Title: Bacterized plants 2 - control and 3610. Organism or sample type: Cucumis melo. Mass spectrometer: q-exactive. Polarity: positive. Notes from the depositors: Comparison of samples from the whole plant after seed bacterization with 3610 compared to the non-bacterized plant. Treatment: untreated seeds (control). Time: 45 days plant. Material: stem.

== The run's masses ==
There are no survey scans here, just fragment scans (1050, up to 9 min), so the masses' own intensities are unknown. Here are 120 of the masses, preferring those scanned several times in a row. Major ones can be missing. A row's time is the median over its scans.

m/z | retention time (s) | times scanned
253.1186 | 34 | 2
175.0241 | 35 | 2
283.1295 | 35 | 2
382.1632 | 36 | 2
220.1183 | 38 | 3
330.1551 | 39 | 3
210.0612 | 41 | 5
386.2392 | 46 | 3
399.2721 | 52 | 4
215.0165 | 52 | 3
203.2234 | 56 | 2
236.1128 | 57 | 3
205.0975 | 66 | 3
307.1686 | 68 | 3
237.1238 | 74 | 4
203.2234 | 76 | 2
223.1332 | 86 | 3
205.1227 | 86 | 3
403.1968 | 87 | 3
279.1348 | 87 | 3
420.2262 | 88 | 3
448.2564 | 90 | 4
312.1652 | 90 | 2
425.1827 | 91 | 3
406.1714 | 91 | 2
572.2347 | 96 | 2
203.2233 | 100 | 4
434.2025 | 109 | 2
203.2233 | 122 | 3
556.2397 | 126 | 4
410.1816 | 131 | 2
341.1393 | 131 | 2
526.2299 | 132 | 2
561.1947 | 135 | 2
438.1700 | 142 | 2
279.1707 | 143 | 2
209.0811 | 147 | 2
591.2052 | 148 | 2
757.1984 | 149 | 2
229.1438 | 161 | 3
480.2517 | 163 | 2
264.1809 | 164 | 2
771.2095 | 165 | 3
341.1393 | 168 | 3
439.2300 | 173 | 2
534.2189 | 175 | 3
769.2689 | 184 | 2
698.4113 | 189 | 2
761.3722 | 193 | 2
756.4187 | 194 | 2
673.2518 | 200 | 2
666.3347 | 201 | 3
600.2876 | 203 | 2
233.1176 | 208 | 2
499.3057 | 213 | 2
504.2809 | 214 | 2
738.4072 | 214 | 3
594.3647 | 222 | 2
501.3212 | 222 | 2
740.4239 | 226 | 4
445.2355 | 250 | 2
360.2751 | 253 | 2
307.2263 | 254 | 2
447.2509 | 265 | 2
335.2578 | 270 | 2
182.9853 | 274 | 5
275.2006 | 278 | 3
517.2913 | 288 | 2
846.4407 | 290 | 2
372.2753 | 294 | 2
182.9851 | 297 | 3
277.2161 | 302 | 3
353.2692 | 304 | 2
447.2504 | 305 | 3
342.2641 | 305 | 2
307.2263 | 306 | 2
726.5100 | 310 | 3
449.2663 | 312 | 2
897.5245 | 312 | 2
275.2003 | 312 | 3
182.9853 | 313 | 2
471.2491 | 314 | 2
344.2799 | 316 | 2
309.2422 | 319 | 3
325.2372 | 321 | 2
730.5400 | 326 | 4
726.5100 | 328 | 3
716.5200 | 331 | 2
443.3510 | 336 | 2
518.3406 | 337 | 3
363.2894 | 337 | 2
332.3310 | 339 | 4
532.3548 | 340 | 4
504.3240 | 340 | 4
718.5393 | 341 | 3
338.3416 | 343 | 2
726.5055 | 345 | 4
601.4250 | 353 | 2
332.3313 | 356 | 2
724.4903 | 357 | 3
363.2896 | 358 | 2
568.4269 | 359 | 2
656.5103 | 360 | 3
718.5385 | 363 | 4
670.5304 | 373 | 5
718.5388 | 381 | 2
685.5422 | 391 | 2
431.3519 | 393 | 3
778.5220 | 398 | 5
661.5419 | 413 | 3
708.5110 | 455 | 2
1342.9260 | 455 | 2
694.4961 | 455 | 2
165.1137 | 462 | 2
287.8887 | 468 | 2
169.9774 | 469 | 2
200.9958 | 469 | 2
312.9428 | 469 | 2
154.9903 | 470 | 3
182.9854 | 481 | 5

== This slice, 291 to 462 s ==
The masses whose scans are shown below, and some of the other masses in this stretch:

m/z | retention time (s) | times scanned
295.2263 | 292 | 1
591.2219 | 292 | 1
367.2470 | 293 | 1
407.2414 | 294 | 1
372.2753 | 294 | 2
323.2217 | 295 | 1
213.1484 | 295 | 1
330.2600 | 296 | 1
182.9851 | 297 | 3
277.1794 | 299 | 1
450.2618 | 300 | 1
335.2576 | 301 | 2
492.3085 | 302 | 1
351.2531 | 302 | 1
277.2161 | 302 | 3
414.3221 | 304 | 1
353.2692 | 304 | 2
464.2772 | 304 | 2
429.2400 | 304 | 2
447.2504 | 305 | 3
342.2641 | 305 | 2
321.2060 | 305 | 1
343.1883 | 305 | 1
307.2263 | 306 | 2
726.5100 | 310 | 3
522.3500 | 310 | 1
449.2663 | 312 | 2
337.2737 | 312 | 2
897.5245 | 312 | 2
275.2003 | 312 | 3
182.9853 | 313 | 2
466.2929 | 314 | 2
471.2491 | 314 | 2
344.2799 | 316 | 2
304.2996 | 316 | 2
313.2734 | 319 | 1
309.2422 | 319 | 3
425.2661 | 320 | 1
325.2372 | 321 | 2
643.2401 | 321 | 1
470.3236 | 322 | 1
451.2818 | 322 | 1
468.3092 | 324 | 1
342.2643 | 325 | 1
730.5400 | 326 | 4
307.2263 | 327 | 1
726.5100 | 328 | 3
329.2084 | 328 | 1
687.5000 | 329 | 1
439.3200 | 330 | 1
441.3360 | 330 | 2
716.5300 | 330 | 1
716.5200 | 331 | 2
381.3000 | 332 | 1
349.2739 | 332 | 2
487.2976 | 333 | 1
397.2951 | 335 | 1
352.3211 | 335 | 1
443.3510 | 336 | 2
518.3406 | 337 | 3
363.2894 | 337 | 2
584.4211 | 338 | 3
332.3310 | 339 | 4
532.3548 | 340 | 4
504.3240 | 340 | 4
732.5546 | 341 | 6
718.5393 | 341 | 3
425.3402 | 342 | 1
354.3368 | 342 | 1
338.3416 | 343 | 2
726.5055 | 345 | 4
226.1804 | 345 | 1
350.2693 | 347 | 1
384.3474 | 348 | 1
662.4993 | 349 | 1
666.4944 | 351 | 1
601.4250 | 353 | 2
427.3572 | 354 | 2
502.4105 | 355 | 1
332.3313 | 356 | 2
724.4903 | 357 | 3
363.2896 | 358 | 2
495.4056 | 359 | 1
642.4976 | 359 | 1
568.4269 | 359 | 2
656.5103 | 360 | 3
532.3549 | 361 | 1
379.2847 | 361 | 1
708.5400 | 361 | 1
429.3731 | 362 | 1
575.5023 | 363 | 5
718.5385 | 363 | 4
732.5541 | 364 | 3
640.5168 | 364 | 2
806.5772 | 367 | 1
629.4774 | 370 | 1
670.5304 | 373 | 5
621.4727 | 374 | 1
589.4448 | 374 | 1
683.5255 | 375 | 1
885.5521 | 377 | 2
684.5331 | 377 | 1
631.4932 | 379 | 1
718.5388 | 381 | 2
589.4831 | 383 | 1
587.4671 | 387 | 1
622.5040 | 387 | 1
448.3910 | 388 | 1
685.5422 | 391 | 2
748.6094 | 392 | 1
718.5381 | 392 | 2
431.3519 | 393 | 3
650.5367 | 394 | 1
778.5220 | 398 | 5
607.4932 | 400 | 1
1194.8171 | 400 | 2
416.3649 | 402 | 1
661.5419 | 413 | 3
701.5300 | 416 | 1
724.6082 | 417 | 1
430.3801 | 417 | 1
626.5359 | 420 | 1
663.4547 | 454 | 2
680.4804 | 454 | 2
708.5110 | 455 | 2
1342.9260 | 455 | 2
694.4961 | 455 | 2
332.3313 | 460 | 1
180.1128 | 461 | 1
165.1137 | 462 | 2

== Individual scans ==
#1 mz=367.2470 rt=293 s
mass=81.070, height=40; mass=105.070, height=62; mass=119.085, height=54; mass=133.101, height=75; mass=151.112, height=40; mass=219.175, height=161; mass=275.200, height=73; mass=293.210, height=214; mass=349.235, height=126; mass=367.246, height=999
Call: Ion formula probably C21H35O5+. A better scan would help confirm this.
Peaks:
  81.070 C6H9+
  105.070 C8H9+
  119.085 C9H11+
  133.101 C10H13+
  151.112 C10H15O+
  219.175 C15H23O+
  275.200 C18H27O2+ (C3H8O3 lost)
  293.210 C18H29O3+ (C3H6O2 lost)
  349.235 C21H33O4+ (H2O lost)
  367.246 precursor

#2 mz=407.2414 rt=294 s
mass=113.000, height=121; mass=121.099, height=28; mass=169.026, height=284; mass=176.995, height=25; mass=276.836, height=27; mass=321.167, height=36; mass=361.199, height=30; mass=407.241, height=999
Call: Mass differences fit C2H6O to 361.199. Formula candidates: C21H36NaO6+, score 0.13. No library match.

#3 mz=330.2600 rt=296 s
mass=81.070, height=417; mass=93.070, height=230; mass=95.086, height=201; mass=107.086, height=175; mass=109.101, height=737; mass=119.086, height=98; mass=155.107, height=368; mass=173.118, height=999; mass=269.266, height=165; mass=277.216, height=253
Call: By mass alone: 119.086 C9H11+, 109.101 C8H13+, 107.086 C8H11+, 95.086 C7H11+, 93.070 C7H9+, 81.070 C6H9+. Formula: undetermined. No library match.

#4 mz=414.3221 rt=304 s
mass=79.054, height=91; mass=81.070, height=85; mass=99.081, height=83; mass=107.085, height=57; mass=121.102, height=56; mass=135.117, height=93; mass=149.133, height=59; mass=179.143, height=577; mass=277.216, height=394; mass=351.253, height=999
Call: Likely formula C23H40O5 ([M+NH4]+, ion C23H44NO5+).
Peaks:
  79.054 C6H7+
  81.070 C6H9+
  99.081 C6H11O+
  107.085 C8H11+
  121.102 C9H13+
  135.117 C10H15+
  149.133 C11H17+
  179.143 C12H19O+
  351.253 C21H35O4+

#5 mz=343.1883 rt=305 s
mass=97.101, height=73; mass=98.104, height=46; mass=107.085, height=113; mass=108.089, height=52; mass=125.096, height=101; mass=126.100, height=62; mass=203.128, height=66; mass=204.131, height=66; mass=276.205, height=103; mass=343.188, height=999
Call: Ion formula probably C19H28NaO4+.
Peaks:
  97.101 C7H13+
  107.085 C8H11+
  125.096 C8H13O+
  203.128 C10H19O4+
  343.188 precursor

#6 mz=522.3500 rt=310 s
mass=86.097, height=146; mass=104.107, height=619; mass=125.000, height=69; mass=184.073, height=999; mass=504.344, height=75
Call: By mass alone: 104.107 C5H14NO+, 86.097 C5H12N+. Often a marker: 104.107 (choline); isomers are possible. Formula: undetermined. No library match.

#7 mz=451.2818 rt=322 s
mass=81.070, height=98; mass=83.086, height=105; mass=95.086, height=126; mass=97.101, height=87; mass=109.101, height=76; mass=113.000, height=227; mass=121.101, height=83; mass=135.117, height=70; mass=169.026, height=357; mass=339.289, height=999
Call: Tentatively CCCCCCCCC=CCCCCCCCC(=O)OCC(O)COP(=O)(O)OC or a related isomer (C22H43O7P, [M+H]+). Class: Glycerophospholipids.
Peaks:
  81.070 C6H9+
  83.086 C6H11+
  95.086 C7H11+
  97.101 C7H13+
  109.101 C8H13+
  113.000 CH6O4P+
  121.101 C9H13+
  135.117 C10H15+
  169.026 C4H10O5P+
  339.289 C21H39O3+

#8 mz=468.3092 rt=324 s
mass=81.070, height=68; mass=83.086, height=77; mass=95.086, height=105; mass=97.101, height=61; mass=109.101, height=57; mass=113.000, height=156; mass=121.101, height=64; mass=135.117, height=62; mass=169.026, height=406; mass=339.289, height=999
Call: Elutes with scan 7, and the two masses fit one molecule, C22H43O7P, as [M+H]+ there and [M+NH4]+ here. The ion is then C22H47NO7P+.
Peaks:
  81.070 C6H9+
  83.086 C6H11+
  95.086 C7H11+
  97.101 C7H13+
  109.101 C8H13+
  113.000 CH6O4P+
  121.101 C9H13+
  135.117 C10H15+
  169.026 C4H10O5P+
  339.289 C21H39O3+
Ranked candidates for C22H43O7P [M+NH4]+:
  CCCCCCCCC=CCCCCCCCC(=O)OCC(O)COP(=O)(O)OC, p=49%
  CCCCCCCCC=CCCCCCCCC(=O)OC(CO)COP(=O)(O)OC, p=7%
  something else, p=44%

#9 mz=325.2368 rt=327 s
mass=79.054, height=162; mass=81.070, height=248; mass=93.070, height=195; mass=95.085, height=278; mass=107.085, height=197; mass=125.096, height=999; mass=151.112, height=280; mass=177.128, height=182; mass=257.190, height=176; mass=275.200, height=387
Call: Likely formula C19H32O4 ([M+H]+, ion C19H33O4+).
Peaks:
  79.054 C6H7+
  81.070 C6H9+
  93.070 C7H9+
  95.085 C7H11+
  107.085 C8H11+
  125.096 C8H13O+
  151.112 C10H15O+
  177.128 C12H17O+
  257.190 C18H25O+
  275.200 C18H27O2+

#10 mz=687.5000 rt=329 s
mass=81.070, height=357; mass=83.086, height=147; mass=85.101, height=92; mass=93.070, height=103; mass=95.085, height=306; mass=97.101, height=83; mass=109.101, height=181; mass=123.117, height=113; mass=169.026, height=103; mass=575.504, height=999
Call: Likely formula C38H71O8P ([M+H]+, ion C38H72O8P+). Class: Glycerophospholipids.
Peaks:
  81.070 C6H9+
  83.086 C6H11+
  85.101 C6H13+
  93.070 C7H9+
  95.085 C7H11+
  97.101 C7H13+
  109.101 C8H13+
  123.117 C9H15+
  169.026 C4H10O5P+
  575.504 C37H67O4+

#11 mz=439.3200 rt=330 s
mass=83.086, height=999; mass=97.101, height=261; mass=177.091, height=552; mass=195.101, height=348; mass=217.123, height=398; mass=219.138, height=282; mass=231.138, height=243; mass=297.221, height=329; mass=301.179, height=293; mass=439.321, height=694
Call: Ion formula probably C29H43O3+.
Peaks:
  83.086 C6H11+
  97.101 C7H13+
  177.091 C11H13O2+
  195.101 C11H15O3+
  217.123 C14H17O2+
  219.138 C14H19O2+
  231.138 C15H19O2+
  297.221 C21H29O+
  301.179 C19H25O3+
  439.321 precursor

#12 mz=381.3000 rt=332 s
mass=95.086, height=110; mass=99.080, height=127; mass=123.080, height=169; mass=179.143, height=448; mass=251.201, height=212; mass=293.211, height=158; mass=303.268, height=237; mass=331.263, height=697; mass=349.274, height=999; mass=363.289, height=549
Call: Ion formula C23H41O4+; adduct and structure open.
Peaks:
  95.086 C7H11+
  99.080 C6H11O+
  123.080 C8H11O+
  179.143 C12H19O+
  251.201 C16H27O2+
  293.211 C18H29O3+ (C5H12O lost)
  303.268 C21H35O+ (C2H6O3 lost)
  331.263 C22H35O2+
  349.274 C22H37O3+ (CH4O lost)
  363.289 C23H39O3+ (H2O lost)

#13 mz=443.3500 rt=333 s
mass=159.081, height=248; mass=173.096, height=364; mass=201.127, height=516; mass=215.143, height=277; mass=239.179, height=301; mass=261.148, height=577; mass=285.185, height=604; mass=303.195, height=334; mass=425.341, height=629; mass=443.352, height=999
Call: Ion formula C29H47O3+; adduct and structure open.
Peaks:
  159.081 C11H11O+
  173.096 C12H13O+
  201.127 C14H17O+
  215.143 C15H19O+
  239.179 C18H23+
  261.148 C16H21O3+
  285.185 C19H25O2+
  303.195 C19H27O3+
  425.341 C29H45O2+ (H2O lost)
  443.352 precursor

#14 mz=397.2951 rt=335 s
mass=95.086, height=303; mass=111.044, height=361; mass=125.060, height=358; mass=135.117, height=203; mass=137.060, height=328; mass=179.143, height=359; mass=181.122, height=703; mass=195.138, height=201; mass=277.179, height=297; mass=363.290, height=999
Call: Formula candidates: C23H41O5+, score 0.82. If right, neutral C23H40O5, [M+H]+. If C23H41O5+: assigned product ions: 195.138 C12H19O2+, 181.122 C11H17O2+, 179.143 C12H19O+, 137.060 C8H9O2+, 135.117 C10H15+, 125.060 C7H9O2+, 111.044 C6H7O2+, 95.086 C7H11+. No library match.

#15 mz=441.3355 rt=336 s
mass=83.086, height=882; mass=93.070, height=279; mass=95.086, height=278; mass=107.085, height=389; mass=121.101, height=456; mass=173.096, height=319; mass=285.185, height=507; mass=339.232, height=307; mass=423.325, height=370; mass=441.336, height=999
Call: Ion formula C29H45O3+; adduct and structure open.
Peaks:
  83.086 C6H11+
  93.070 C7H9+
  95.086 C7H11+
  107.085 C8H11+
  121.101 C9H13+
  173.096 C12H13O+
  285.185 C19H25O2+
  339.232 C23H31O2+
  423.325 C29H43O2+ (H2O lost)
  441.336 precursor

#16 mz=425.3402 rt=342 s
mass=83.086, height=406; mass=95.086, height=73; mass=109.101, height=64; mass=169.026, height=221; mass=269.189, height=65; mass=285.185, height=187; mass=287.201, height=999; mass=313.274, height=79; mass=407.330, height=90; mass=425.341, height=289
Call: Ion formula probably C29H45O2+. A better scan would help confirm this.
Peaks:
  83.086 C6H11+
  95.086 C7H11+
  109.101 C8H13+
  269.189 C19H25O+
  285.185 C19H25O2+
  287.201 C19H27O2+
  407.330 C29H43O+ (H2O lost)
  425.341 precursor
Ranked candidates for C29H44O2 [M+H]+:
  stigmasta-4,22-diene-3,6-dione, CCC(C=CC(C)C1CCC2C3CC(=O)C4=CC(=O)CCC4(C)C3CCC12C)C(C)C, p=31%
  CCC(C=CC(C)C1CCC2C3CC=C4CC(=O)CCC4(C)C3C(=O)CC12C)C(C)C, p=4%
  something else, p=65%

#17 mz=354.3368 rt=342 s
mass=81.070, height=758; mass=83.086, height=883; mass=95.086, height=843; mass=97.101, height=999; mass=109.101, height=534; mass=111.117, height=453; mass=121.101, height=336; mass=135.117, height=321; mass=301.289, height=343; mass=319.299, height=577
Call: Ion formula C22H44NO2+; adduct and structure open.
Peaks:
  81.070 C6H9+
  83.086 C6H11+
  95.086 C7H11+
  97.101 C7H13+
  109.101 C8H13+
  111.117 C8H15+
  121.101 C9H13+
  135.117 C10H15+
  301.289 C22H37+ (2 H2O + NH3 lost)
  319.299 C22H39O+ (H2O + NH3 lost)

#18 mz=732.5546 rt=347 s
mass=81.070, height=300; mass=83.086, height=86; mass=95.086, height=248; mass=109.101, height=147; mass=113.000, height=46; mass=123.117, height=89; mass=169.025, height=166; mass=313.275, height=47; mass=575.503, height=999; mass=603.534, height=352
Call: Likely formula C40H75O8P ([M+NH4]+, ion C40H79NO8P+).
Peaks:
  81.070 C6H9+
  83.086 C6H11+
  95.086 C7H11+
  109.101 C8H13+
  113.000 CH6O4P+
  123.117 C9H15+
  169.025 C4H10O5P+
  313.275 C19H37O3+
  575.503 C37H67O4+
  603.534 C39H71O4+

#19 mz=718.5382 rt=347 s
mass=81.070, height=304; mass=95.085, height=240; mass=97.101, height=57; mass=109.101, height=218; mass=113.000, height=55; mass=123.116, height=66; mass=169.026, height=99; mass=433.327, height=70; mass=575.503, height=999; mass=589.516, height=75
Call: Tentatively 1-palmitoyl-2-linoleoyl-glycero-3-phosphoethanol, CCCCCC=CCC=CCCCCCCCC(=O)OC(COC(=O)CCCCCCCCCCCCCCC)COP(=O)(O)OCC or a related isomer (C39H73O8P, [M+NH4]+). Class: Glycerophospholipids.
Peaks:
  81.070 C6H9+
  95.085 C7H11+
  97.101 C7H13+
  109.101 C8H13+
  113.000 CH6O4P+
  123.116 C9H15+
  169.026 C4H10O5P+
  575.503 C37H67O4+
  589.516 C38H69O4+

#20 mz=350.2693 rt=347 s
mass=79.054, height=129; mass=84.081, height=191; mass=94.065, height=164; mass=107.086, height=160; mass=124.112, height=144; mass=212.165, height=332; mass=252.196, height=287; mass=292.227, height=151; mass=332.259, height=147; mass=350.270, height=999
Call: Ion formula C21H36NO3+; adduct and structure open.
Peaks:
  79.054 C6H7+
  84.081 C5H10N+
  94.065 C6H8N+
  107.086 C8H11+
  124.112 C8H14N+
  212.165 C12H22NO2+
  252.196 C15H26NO2+ (C6H10O lost)
  292.227 C18H30NO2+ (C3H6O lost)
  332.259 C21H34NO2+ (H2O lost)
  350.270 precursor

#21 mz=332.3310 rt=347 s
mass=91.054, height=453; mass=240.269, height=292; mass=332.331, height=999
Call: Tentatively Benzyl-dimethyl-tetradecylammonium, CCCCCCCCCCCCCC[N+](C)(C)Cc1ccccc1 or a related isomer (C23H42N, [M]+). Class: Benzene and substituted derivatives.
Peaks:
  91.054 C7H7+
  240.269 C16H34N+ (C7H8 lost)
  332.331 precursor

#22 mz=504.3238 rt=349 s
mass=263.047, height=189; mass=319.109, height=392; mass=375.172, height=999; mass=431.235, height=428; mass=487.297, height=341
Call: [M+NH4]+ of C29H43O4P; best candidate, uncertain: CC(C)(C)c1cc2c(c(C(C)(C)C)c1)OP(=O)(O)Oc1c(cc(C(C)(C)C)cc1C(C)(C)C)C2.
Peaks:
  263.047 C13H12O4P+
  319.109 C17H20O4P+
  375.172 C21H28O4P+
  431.235 C25H36O4P+ (C4H11N lost)
  487.297 C29H44O4P+ (NH3 lost)
Ranked candidates for C29H43O4P [M+NH4]+:
  CC(C)(C)c1cc2c(c(C(C)(C)C)c1)OP(=O)(O)Oc1c(cc(C(C)(C)C)cc1C(C)(C)C)C2, p=63%
  something else, p=37%

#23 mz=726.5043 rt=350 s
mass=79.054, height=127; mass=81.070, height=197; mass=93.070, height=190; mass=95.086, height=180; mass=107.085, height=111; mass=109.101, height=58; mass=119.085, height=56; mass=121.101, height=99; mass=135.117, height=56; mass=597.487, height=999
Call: Tentatively CCC=CCC=CCC=CCCCCCCCC(=O)OC(COC(=O)CCCCCCCC=CCC=CCCCCC)COP(=O)(O)OC or a related isomer (C40H69O8P, [M+NH4]+).
Peaks:
  79.054 C6H7+
  81.070 C6H9+
  93.070 C7H9+
  95.086 C7H11+
  107.085 C8H11+
  109.101 C8H13+
  119.085 C9H11+
  121.101 C9H13+
  135.117 C10H15+

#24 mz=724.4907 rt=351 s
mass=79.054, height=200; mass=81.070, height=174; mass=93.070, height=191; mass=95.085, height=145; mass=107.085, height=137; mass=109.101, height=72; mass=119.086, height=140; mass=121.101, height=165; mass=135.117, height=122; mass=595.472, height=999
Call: [M+NH4]+ of C40H67O8P; probably CCC=CCC=CCC=CCCCCCCCC(=O)OCC(COP(=O)(O)OC)OC(=O)CCCCCCCC=CCC=CCC=CCC or a near isomer.
Peaks:
  79.054 C6H7+
  81.070 C6H9+
  93.070 C7H9+
  95.085 C7H11+
  107.085 C8H11+
  109.101 C8H13+
  119.086 C9H11+
  121.101 C9H13+
  135.117 C10H15+

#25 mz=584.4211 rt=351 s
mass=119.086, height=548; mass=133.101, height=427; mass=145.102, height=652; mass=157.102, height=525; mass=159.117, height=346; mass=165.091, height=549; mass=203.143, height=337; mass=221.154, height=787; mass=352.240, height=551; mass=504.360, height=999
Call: By mass alone: 159.117 C12H15+, 157.102 C12H13+, 145.102 C11H13+, 133.101 C10H13+, 119.086 C9H11+. Formula: undetermined. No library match.

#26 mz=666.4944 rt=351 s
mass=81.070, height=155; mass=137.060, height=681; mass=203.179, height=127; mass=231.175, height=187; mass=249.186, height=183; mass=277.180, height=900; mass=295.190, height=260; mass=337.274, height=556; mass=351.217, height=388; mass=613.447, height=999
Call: Likely formula C38H64O8 ([M+NH4]+, ion C38H68NO8+).
Peaks:
  81.070 C6H9+
  137.060 C8H9O2+
  203.179 C15H23+
  231.175 C16H23O+
  249.186 C16H25O2+
  277.180 C17H25O3+
  295.190 C17H27O4+
  337.274 C21H37O3+
  351.217 C20H31O5+
  613.447 C38H61O6+ (2 H2O + NH3 lost)

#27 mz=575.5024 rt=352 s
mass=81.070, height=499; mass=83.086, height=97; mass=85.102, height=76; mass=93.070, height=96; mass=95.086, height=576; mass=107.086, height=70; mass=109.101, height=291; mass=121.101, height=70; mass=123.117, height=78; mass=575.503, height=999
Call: Ion formula probably C37H67O4+. The call may need more than this one scan.
Peaks:
  81.070 C6H9+
  83.086 C6H11+
  85.102 C6H13+
  93.070 C7H9+
  95.086 C7H11+
  107.086 C8H11+
  109.101 C8H13+
  121.101 C9H13+
  123.117 C9H15+
  575.503 precursor

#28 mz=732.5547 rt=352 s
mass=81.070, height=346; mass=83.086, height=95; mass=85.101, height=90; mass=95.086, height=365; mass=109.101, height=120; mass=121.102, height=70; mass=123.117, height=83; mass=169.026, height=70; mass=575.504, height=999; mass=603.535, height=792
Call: Likely formula C40H75O8P ([M+NH4]+, ion C40H79NO8P+).
Peaks:
  81.070 C6H9+
  83.086 C6H11+
  85.101 C6H13+
  95.086 C7H11+
  109.101 C8H13+
  121.102 C9H13+
  123.117 C9H15+
  169.026 C4H10O5P+
  575.504 C37H67O4+
  603.535 C39H71O4+

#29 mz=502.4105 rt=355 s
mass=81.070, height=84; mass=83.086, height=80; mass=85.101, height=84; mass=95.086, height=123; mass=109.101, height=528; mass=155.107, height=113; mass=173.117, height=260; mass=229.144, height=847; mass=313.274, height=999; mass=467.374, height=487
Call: Ion formula C28H56NO6+; adduct and structure open. Class: Glycerolipids.
Peaks:
  81.070 C6H9+
  83.086 C6H11+
  85.101 C6H13+
  95.086 C7H11+
  109.101 C8H13+
  155.107 C9H15O2+
  173.117 C9H17O3+
  229.144 C12H21O4+
  313.274 C19H37O3+
  467.374 C28H51O5+ (H2O + NH3 lost)

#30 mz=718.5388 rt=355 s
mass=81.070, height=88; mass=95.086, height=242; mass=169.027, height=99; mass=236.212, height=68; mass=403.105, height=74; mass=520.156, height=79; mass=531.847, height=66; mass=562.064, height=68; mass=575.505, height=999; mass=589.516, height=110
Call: Tentatively 1-palmitoyl-2-linoleoyl-glycero-3-phosphoethanol, CCCCCC=CCC=CCCCCCCCC(=O)OC(COC(=O)CCCCCCCCCCCCCCC)COP(=O)(O)OCC or a related isomer (C39H73O8P, [M+NH4]+). Class: Glycerophospholipids.
Peaks:
  81.070 C6H9+
  95.086 C7H11+
  575.505 C37H67O4+
  589.516 C38H69O4+

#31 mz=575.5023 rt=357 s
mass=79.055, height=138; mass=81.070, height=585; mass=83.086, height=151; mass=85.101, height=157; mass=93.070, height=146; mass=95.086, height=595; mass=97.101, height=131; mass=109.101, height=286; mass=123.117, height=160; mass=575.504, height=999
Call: Formula candidates: C37H67O4+, score 0.83. If C37H67O4+: peaks explained: 123.117 C9H15+, 109.101 C8H13+, 97.101 C7H13+, 95.086 C7H11+, 93.070 C7H9+, 85.101 C6H13+, 83.086 C6H11+, 81.070 C6H9+, 79.055 C6H7+. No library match.

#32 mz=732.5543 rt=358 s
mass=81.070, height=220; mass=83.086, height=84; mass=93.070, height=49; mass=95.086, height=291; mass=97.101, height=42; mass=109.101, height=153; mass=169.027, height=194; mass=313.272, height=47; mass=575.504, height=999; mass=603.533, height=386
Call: Likely formula C40H75O8P ([M+NH4]+, ion C40H79NO8P+). Class: Glycerophospholipids.
Peaks:
  81.070 C6H9+
  83.086 C6H11+
  93.070 C7H9+
  95.086 C7H11+
  97.101 C7H13+
  109.101 C8H13+
  169.027 C4H10O5P+
  313.272 C19H37O3+
  575.504 C37H67O4+
  603.533 C39H71O4+

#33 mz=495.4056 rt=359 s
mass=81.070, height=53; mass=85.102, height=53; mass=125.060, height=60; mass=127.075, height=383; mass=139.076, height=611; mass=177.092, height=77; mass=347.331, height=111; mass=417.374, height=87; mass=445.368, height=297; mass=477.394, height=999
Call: Likely formula C30H54O5 ([M+H]+, ion C30H55O5+).
Peaks:
  81.070 C6H9+
  85.102 C6H13+
  125.060 C7H9O2+
  127.075 C7H11O2+
  139.076 C8H11O2+
  177.092 C11H13O2+
  347.331 C24H43O+
  417.374 C28H49O2+ (C2H6O3 lost)
  445.368 C29H49O3+
  477.394 C30H53O4+ (H2O lost)

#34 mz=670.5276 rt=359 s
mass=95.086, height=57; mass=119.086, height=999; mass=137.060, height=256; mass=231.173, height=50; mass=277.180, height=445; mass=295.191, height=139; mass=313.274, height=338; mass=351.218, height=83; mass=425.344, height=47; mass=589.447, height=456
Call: By mass alone: 119.086 C9H11+, 95.086 C7H11+. Formula candidates: C38H72NO8+, score 0.47. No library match.

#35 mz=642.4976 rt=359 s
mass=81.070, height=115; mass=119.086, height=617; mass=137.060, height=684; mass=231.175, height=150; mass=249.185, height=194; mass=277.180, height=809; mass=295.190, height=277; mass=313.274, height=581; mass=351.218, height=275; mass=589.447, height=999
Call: By mass alone: 119.086 C9H11+, 81.070 C6H9+. Formula candidates: C36H68NO8+, score 0.19. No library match.

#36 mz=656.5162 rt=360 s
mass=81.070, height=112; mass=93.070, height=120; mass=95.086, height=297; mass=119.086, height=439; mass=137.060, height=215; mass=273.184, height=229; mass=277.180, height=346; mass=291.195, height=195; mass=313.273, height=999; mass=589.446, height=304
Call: By mass alone: 119.086 C9H11+, 95.086 C7H11+, 93.070 C7H9+, 81.070 C6H9+. Formula: undetermined. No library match.

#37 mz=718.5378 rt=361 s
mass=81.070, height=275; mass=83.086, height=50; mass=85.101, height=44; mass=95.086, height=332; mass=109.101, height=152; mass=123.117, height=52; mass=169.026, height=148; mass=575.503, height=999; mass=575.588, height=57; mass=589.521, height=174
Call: Tentatively 1-palmitoyl-2-linoleoyl-glycero-3-phosphoethanol, CCCCCC=CCC=CCCCCCCCC(=O)OC(COC(=O)CCCCCCCCCCCCCCC)COP(=O)(O)OCC or a related isomer (C39H73O8P, [M+NH4]+). Class: Glycerophospholipids.
Peaks:
  81.070 C6H9+
  83.086 C6H11+
  85.101 C6H13+
  95.086 C7H11+
  109.101 C8H13+
  123.117 C9H15+
  169.026 C4H10O5P+
  575.503 C37H67O4+
  589.521 C38H69O4+

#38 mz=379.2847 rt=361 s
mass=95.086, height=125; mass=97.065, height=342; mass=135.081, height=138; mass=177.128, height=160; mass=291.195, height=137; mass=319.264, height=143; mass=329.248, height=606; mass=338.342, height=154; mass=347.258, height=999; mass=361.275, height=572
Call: Ion formula C23H39O4+; adduct and structure open.
Peaks:
  95.086 C7H11+
  97.065 C6H9O+
  135.081 C9H11O+
  177.128 C12H17O+
  291.195 C18H27O3+ (C5H12O lost)
  319.264 C21H35O2+ (C2H4O2 lost)
  329.248 C22H33O2+
  347.258 C22H35O3+ (CH4O lost)
  361.275 C23H37O3+ (H2O lost)

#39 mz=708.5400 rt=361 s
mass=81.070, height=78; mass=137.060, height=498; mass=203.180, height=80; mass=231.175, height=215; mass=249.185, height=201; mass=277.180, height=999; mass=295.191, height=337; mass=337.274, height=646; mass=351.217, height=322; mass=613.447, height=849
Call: Formula candidates: C41H74NO8+, score 0.71. If right, neutral C41H73NO8, [M+H]+. If C41H74NO8+: peaks explained: 613.447 C38H61O6+, 351.217 C20H31O5+, 337.274 C21H37O3+, 295.191 C17H27O4+, 277.180 C17H25O3+, 249.185 C16H25O2+, 231.175 C16H23O+, 203.180 C15H23+, 137.060 C8H9O2+, 81.070 C6H9+. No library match.

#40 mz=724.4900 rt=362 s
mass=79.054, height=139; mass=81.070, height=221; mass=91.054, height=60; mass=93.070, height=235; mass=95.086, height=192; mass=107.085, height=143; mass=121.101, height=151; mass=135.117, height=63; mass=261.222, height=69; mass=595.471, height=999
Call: [M+NH4]+ of C40H67O8P; probably CCC=CCC=CCC=CCCCCCCCC(=O)OCC(COP(=O)(O)OC)OC(=O)CCCCCCCC=CCC=CCC=CCC or a near isomer.
Peaks:
  79.054 C6H7+
  81.070 C6H9+
  91.054 C7H7+
  93.070 C7H9+
  95.086 C7H11+
  107.085 C8H11+
  121.101 C9H13+
  135.117 C10H15+
  261.222 C18H29O+

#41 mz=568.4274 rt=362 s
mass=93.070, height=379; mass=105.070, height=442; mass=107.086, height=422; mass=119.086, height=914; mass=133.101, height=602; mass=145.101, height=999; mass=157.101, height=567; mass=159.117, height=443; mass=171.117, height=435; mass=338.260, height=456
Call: By mass alone: 171.117 C13H15+, 159.117 C12H15+, 157.101 C12H13+, 145.101 C11H13+, 133.101 C10H13+, 119.086 C9H11+, 107.086 C8H11+, 105.070 C8H9+, 93.070 C7H9+. Formula candidates: C36H59NO2P+, score 0.10. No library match.

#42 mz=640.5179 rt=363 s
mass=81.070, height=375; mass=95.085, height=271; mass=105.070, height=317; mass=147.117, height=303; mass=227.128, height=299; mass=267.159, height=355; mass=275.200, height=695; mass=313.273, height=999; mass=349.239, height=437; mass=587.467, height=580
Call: Ion formula probably C37H70NO7+.
Peaks:
  81.070 C6H9+
  95.085 C7H11+
  105.070 C8H9+
  147.117 C11H15+
  227.128 C12H19O4+
  267.159 C15H23O4+
  275.200 C18H27O2+
  313.273 C19H37O3+
  349.239 C21H33O4+
  587.467 C37H63O5+ (2 H2O + NH3 lost)

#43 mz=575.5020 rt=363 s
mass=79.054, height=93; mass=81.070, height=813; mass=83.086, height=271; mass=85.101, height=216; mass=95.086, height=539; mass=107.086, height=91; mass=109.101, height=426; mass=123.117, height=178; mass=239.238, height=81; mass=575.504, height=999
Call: Formula candidates: C37H67O4+, score 0.62. If C37H67O4+: fragments: 239.238 C16H31O+, 123.117 C9H15+, 109.101 C8H13+, 107.086 C8H11+, 95.086 C7H11+, 85.101 C6H13+, 83.086 C6H11+, 81.070 C6H9+, 79.054 C6H7+. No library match.

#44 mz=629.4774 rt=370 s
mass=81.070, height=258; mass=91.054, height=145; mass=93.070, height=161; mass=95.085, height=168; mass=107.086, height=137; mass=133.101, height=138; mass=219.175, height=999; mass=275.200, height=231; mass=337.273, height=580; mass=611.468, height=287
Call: Ion C39H65O6+; neutral C39H64O6, RDBE 8; structure open.
Peaks:
  81.070 C6H9+
  91.054 C7H7+
  93.070 C7H9+
  95.085 C7H11+
  107.086 C8H11+
  133.101 C10H13+
  219.175 C15H23O+
  275.200 C18H27O2+
  337.273 C21H37O3+
  611.468 C39H63O5+ (H2O lost)

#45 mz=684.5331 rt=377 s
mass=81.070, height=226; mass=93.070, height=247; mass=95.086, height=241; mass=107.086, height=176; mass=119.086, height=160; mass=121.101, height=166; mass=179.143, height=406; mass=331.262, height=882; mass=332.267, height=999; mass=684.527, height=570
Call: By mass alone: 121.101 C9H13+, 119.086 C9H11+, 107.086 C8H11+, 95.086 C7H11+, 93.070 C7H9+, 81.070 C6H9+. Formula: undetermined. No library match.

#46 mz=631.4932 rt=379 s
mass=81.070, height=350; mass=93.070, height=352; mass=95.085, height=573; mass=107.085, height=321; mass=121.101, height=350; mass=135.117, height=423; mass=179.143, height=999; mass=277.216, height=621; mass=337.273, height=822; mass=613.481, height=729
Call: Likely formula C39H66O6 ([M+H]+, ion C39H67O6+). Class: Glycerolipids.
Peaks:
  81.070 C6H9+
  93.070 C7H9+
  95.085 C7H11+
  107.085 C8H11+
  121.101 C9H13+
  135.117 C10H15+
  179.143 C12H19O+
  277.216 C18H29O2+
  337.273 C21H37O3+
  613.481 C39H65O5+ (H2O lost)

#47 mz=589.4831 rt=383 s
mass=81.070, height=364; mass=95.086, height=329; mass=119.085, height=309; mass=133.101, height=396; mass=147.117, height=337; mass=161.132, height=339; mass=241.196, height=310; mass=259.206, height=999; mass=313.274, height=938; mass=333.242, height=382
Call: Likely formula C37H64O5 ([M+H]+, ion C37H65O5+). Class: Glycerolipids.
Peaks:
  81.070 C6H9+
  95.086 C7H11+
  119.085 C9H11+
  133.101 C10H13+
  147.117 C11H15+
  161.132 C12H17+
  241.196 C18H25+
  259.206 C18H27O+
  313.274 C19H37O3+
  333.242 C21H33O3+

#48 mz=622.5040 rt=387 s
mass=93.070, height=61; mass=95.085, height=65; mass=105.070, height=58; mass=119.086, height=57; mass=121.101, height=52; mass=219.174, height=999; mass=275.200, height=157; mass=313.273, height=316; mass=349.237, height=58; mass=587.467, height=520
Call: Ion formula probably C37H68NO6+.
Peaks:
  93.070 C7H9+
  95.085 C7H11+
  105.070 C8H9+
  119.086 C9H11+
  121.101 C9H13+
  219.174 C15H23O+
  275.200 C18H27O2+
  313.273 C19H37O3+
  349.237 C21H33O4+
  587.467 C37H63O5+ (H2O + NH3 lost)

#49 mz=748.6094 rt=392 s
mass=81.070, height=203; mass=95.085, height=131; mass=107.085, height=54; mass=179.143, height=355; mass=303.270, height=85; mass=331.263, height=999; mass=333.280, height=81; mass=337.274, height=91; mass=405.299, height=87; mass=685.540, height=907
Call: Likely formula C45H78O7 ([M+NH4]+, ion C45H82NO7+).
Peaks:
  81.070 C6H9+
  95.085 C7H11+
  107.085 C8H11+
  179.143 C12H19O+
  303.270 C21H35O+
  331.263 C22H35O2+
  333.280 C22H37O2+
  337.274 C21H37O3+
  405.299 C25H41O4+
  685.540 C43H73O6+

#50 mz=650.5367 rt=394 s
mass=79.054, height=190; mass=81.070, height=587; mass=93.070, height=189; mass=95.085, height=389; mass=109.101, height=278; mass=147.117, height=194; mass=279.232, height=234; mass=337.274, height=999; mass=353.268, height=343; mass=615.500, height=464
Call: Ion formula C39H72NO6+; adduct and structure open.
Peaks:
  79.054 C6H7+
  81.070 C6H9+
  93.070 C7H9+
  95.085 C7H11+
  109.101 C8H13+
  147.117 C11H15+
  279.232 C18H31O2+
  337.274 C21H37O3+
  353.268 C21H37O4+
  615.500 C39H67O5+ (H2O + NH3 lost)

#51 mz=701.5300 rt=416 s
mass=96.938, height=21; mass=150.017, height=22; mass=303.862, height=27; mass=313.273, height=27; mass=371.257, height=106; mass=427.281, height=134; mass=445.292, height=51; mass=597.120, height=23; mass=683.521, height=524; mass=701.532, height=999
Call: Ion formula probably C41H74NaO7+.
Peaks:
  313.273 C19H37O3+
  427.281 C25H40NaO4+
  445.292 C25H42NaO5+
  683.521 C41H72NaO6+ (H2O lost)
  701.532 precursor

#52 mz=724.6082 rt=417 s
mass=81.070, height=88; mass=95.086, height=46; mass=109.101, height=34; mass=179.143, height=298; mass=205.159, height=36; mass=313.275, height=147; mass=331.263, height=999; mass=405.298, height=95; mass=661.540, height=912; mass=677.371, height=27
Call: Formula candidates: C43H82NO7+, score 0.79. If right, neutral C43H81NO7, [M+H]+. If C43H82NO7+: peaks explained: 661.540 C41H73O6+, 331.263 C22H35O2+, 313.275 C19H37O3+, 179.143 C12H19O+, 95.086 C7H11+, 81.070 C6H9+. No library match.

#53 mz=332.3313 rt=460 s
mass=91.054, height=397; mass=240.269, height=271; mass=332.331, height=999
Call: Tentatively Benzyl-dimethyl-tetradecylammonium, CCCCCCCCCCCCCC[N+](C)(C)Cc1ccccc1 or a related isomer (C23H42N, [M]+). Class: Benzene and substituted derivatives.
Peaks:
  91.054 C7H7+
  240.269 C16H34N+ (C7H8 lost)
  332.331 precursor

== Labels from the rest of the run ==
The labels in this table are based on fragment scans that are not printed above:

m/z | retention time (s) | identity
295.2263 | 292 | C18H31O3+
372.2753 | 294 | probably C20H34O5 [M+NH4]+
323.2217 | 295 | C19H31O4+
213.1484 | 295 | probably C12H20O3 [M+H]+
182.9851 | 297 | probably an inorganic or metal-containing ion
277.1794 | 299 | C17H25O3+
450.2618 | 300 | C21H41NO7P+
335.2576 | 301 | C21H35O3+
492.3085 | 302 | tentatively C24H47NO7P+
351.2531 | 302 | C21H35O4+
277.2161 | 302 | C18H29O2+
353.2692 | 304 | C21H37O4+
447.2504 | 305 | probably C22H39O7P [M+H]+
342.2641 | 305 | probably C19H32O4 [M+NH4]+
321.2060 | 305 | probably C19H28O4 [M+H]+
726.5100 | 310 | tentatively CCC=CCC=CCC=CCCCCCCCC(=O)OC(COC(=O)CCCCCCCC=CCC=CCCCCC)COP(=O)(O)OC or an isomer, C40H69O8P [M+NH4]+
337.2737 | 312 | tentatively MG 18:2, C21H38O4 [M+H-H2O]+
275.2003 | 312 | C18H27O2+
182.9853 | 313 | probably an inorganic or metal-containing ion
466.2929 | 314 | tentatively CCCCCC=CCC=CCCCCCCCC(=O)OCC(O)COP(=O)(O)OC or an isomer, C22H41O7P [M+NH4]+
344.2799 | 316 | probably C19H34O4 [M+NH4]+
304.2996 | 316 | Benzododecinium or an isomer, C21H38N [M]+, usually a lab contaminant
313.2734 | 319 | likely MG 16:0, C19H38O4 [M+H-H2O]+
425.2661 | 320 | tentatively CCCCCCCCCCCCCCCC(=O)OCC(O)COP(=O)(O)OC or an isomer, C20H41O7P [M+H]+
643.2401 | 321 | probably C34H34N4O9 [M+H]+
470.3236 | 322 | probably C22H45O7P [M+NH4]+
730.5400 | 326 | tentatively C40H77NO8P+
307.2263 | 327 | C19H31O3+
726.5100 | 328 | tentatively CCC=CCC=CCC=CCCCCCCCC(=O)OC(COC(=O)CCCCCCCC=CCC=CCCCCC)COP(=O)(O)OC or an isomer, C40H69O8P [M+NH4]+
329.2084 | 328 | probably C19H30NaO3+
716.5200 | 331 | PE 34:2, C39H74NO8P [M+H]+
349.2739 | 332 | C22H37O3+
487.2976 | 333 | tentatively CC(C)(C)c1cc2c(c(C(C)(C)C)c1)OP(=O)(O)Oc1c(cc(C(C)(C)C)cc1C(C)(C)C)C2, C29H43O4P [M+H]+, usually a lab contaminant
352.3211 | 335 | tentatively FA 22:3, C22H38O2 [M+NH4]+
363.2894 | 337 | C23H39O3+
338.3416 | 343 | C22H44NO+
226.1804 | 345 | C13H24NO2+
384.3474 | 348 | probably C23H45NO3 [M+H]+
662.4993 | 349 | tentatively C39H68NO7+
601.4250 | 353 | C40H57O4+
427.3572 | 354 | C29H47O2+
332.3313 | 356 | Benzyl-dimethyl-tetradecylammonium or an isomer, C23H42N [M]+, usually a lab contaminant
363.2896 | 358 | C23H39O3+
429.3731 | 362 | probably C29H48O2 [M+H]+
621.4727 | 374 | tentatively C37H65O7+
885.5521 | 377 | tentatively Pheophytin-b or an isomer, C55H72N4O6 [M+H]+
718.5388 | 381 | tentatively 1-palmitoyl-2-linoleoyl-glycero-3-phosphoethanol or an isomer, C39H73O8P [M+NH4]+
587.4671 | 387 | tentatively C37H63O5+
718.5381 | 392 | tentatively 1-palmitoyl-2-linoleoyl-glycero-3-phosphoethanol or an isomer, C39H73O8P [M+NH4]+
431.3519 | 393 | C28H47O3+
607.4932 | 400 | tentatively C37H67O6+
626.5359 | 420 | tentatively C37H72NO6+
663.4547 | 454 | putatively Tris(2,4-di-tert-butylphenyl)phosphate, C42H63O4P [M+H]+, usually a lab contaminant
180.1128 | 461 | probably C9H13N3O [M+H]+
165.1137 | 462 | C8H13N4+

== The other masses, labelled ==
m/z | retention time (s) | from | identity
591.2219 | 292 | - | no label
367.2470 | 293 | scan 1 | tentatively C21H35O5+
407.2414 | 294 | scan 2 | no label
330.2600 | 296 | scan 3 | no label
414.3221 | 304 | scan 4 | probably C23H40O5 [M+NH4]+
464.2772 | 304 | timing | probably [M+NH4]+ of the molecule that gives 447.2504 (C22H39O7P)
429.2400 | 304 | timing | probably [M+H-H2O]+ of the molecule that gives 447.2504 (C22H39O7P)
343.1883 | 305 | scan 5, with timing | probably [M+Na]+ of the molecule that gives 321.2060 (C19H28O4)
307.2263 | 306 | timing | probably [M+H-H2O]+ of the molecule that gives 342.2641 (C19H32O4)
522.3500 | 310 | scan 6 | no label
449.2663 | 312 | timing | probably [M+H]+ of the molecule that gives 466.2929 (tentatively CCCCCC=CCC=CCCCCCCCC(=O)OCC(O)COP(=O)(O)OC or an isomer)
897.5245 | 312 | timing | probably [2M+H]+ of the molecule that gives 466.2929 (tentatively CCCCCC=CCC=CCCCCCCCC(=O)OCC(O)COP(=O)(O)OC or an isomer)
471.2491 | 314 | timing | probably [M+Na]+ of the molecule that gives 466.2929 (tentatively CCCCCC=CCC=CCCCCCCCC(=O)OCC(O)COP(=O)(O)OC or an isomer)
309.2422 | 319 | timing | probably [M+H-H2O]+ of the molecule that gives 344.2799 (C19H34O4)
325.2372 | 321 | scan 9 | probably C19H32O4 [M+H]+
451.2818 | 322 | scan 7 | tentatively CCCCCCCCC=CCCCCCCCC(=O)OCC(O)COP(=O)(O)OC or an isomer, C22H43O7P [M+H]+
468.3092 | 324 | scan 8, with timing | probably [M+NH4]+ of the molecule that gives 451.2818 (tentatively CCCCCCCCC=CCCCCCCCC(=O)OCC(O)COP(=O)(O)OC or an isomer)
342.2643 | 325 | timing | probably [M+NH4]+ of the molecule that gives 325.2372 (C19H32O4)
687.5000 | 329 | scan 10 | probably C38H71O8P [M+H]+
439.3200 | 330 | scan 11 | tentatively C29H43O3+
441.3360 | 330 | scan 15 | C29H45O3+
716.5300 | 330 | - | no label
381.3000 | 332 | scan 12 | C23H41O4+
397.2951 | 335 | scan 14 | no label
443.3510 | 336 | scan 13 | C29H47O3+
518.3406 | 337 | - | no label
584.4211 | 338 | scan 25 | no label
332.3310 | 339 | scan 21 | tentatively Benzyl-dimethyl-tetradecylammonium or an isomer, C23H42N [M]+, usually a lab contaminant
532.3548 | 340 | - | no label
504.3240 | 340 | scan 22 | tentatively CC(C)(C)c1cc2c(c(C(C)(C)C)c1)OP(=O)(O)Oc1c(cc(C(C)(C)C)cc1C(C)(C)C)C2, C29H43O4P [M+NH4]+, usually a lab contaminant
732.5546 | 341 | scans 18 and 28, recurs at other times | probably C40H75O8P [M+NH4]+ (perhaps background, or a peak's tail)
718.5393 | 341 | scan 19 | tentatively 1-palmitoyl-2-linoleoyl-glycero-3-phosphoethanol or an isomer, C39H73O8P [M+NH4]+
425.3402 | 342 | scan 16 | tentatively C29H45O2+
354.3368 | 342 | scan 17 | C22H44NO2+
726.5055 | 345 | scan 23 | tentatively CCC=CCC=CCC=CCCCCCCCC(=O)OC(COC(=O)CCCCCCCC=CCC=CCCCCC)COP(=O)(O)OC or an isomer, C40H69O8P [M+NH4]+
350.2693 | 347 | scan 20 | C21H36NO3+
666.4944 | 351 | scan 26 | probably C38H64O8 [M+NH4]+
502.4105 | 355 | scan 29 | C28H56NO6+
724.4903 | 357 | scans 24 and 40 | likely CCC=CCC=CCC=CCCCCCCCC(=O)OCC(COP(=O)(O)OC)OC(=O)CCCCCCCC=CCC=CCC=CCC or an isomer, C40H67O8P [M+NH4]+
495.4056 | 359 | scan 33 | probably C30H54O5 [M+H]+
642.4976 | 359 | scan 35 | no label
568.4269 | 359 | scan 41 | no label
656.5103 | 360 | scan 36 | no label
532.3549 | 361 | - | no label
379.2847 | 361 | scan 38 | C23H39O4+
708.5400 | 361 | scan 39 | no label
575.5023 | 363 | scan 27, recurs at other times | tentatively C37H67O4+ (perhaps background, or a peak's tail)
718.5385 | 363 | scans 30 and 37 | tentatively 1-palmitoyl-2-linoleoyl-glycero-3-phosphoethanol or an isomer, C39H73O8P [M+NH4]+
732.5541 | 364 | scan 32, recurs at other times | probably C40H75O8P [M+NH4]+ (perhaps background, or a peak's tail)
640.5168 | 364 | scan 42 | tentatively C37H70NO7+
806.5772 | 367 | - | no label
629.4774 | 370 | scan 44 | C39H65O6+
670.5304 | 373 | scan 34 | no label
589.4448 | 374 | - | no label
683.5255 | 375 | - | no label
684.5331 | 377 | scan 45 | no label
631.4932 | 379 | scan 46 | probably C39H66O6 [M+H]+
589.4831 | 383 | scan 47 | probably C37H64O5 [M+H]+
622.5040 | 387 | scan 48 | tentatively C37H68NO6+
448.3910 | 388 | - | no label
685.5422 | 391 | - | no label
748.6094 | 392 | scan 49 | probably C45H78O7 [M+NH4]+
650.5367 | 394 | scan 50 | C39H72NO6+
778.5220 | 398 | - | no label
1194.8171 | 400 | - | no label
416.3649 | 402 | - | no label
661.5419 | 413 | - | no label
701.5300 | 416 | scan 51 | tentatively C41H74NaO7+
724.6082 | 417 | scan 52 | no label
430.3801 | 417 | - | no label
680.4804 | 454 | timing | probably [M+NH4]+ of the molecule that gives 663.4547 (putatively Tris(2,4-di-tert-butylphenyl)phosphate), usually a lab contaminant
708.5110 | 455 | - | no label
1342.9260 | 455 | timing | probably [2M+NH4]+ of the molecule that gives 663.4547 (putatively Tris(2,4-di-tert-butylphenyl)phosphate), usually a lab contaminant
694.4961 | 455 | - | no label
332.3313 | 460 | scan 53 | tentatively Benzyl-dimethyl-tetradecylammonium or an isomer, C23H42N [M]+, usually a lab contaminant

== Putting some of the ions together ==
- At 305 s, 3 masses probably come from one molecule, C22H39O7P: 447.2504 [M+H]+, 464.2772 [M+NH4]+ and 429.2400 [M+H-H2O]+.
- At 305 s, 2 masses probably come from one molecule, C19H32O4: 342.2641 [M+NH4]+ and 307.2263 [M+H-H2O]+.
- At 305 s, 2 masses probably come from one molecule, C19H28O4: 321.2060 [M+H]+ and 343.1883 [M+Na]+.
- At 314 s, 4 masses probably come from one molecule, tentatively CCCCCC=CCC=CCCCCCCCC(=O)OCC(O)COP(=O)(O)OC or an isomer (C22H41O7P): 466.2929 [M+NH4]+, 449.2663 [M+H]+, 471.2491 [M+Na]+ and 897.5245 [2M+H]+.
- At 316 s, 2 masses probably come from one molecule, C19H34O4: 344.2799 [M+NH4]+ and 309.2422 [M+H-H2O]+.
- At 321 s, 2 masses probably come from one molecule, C19H32O4: 325.2372 [M+H]+ and 342.2643 [M+NH4]+.
- At 322 s, 2 masses probably come from one molecule, tentatively CCCCCCCCC=CCCCCCCCC(=O)OCC(O)COP(=O)(O)OC or an isomer (C22H43O7P): 451.2818 [M+H]+ and 468.3092 [M+NH4]+.
- At 454 s, 3 masses probably come from one molecule, putatively Tris(2,4-di-tert-butylphenyl)phosphate (C42H63O4P), usually a lab contaminant: 663.4547 [M+H]+, 680.4804 [M+NH4]+ and 1342.9260 [2M+NH4]+.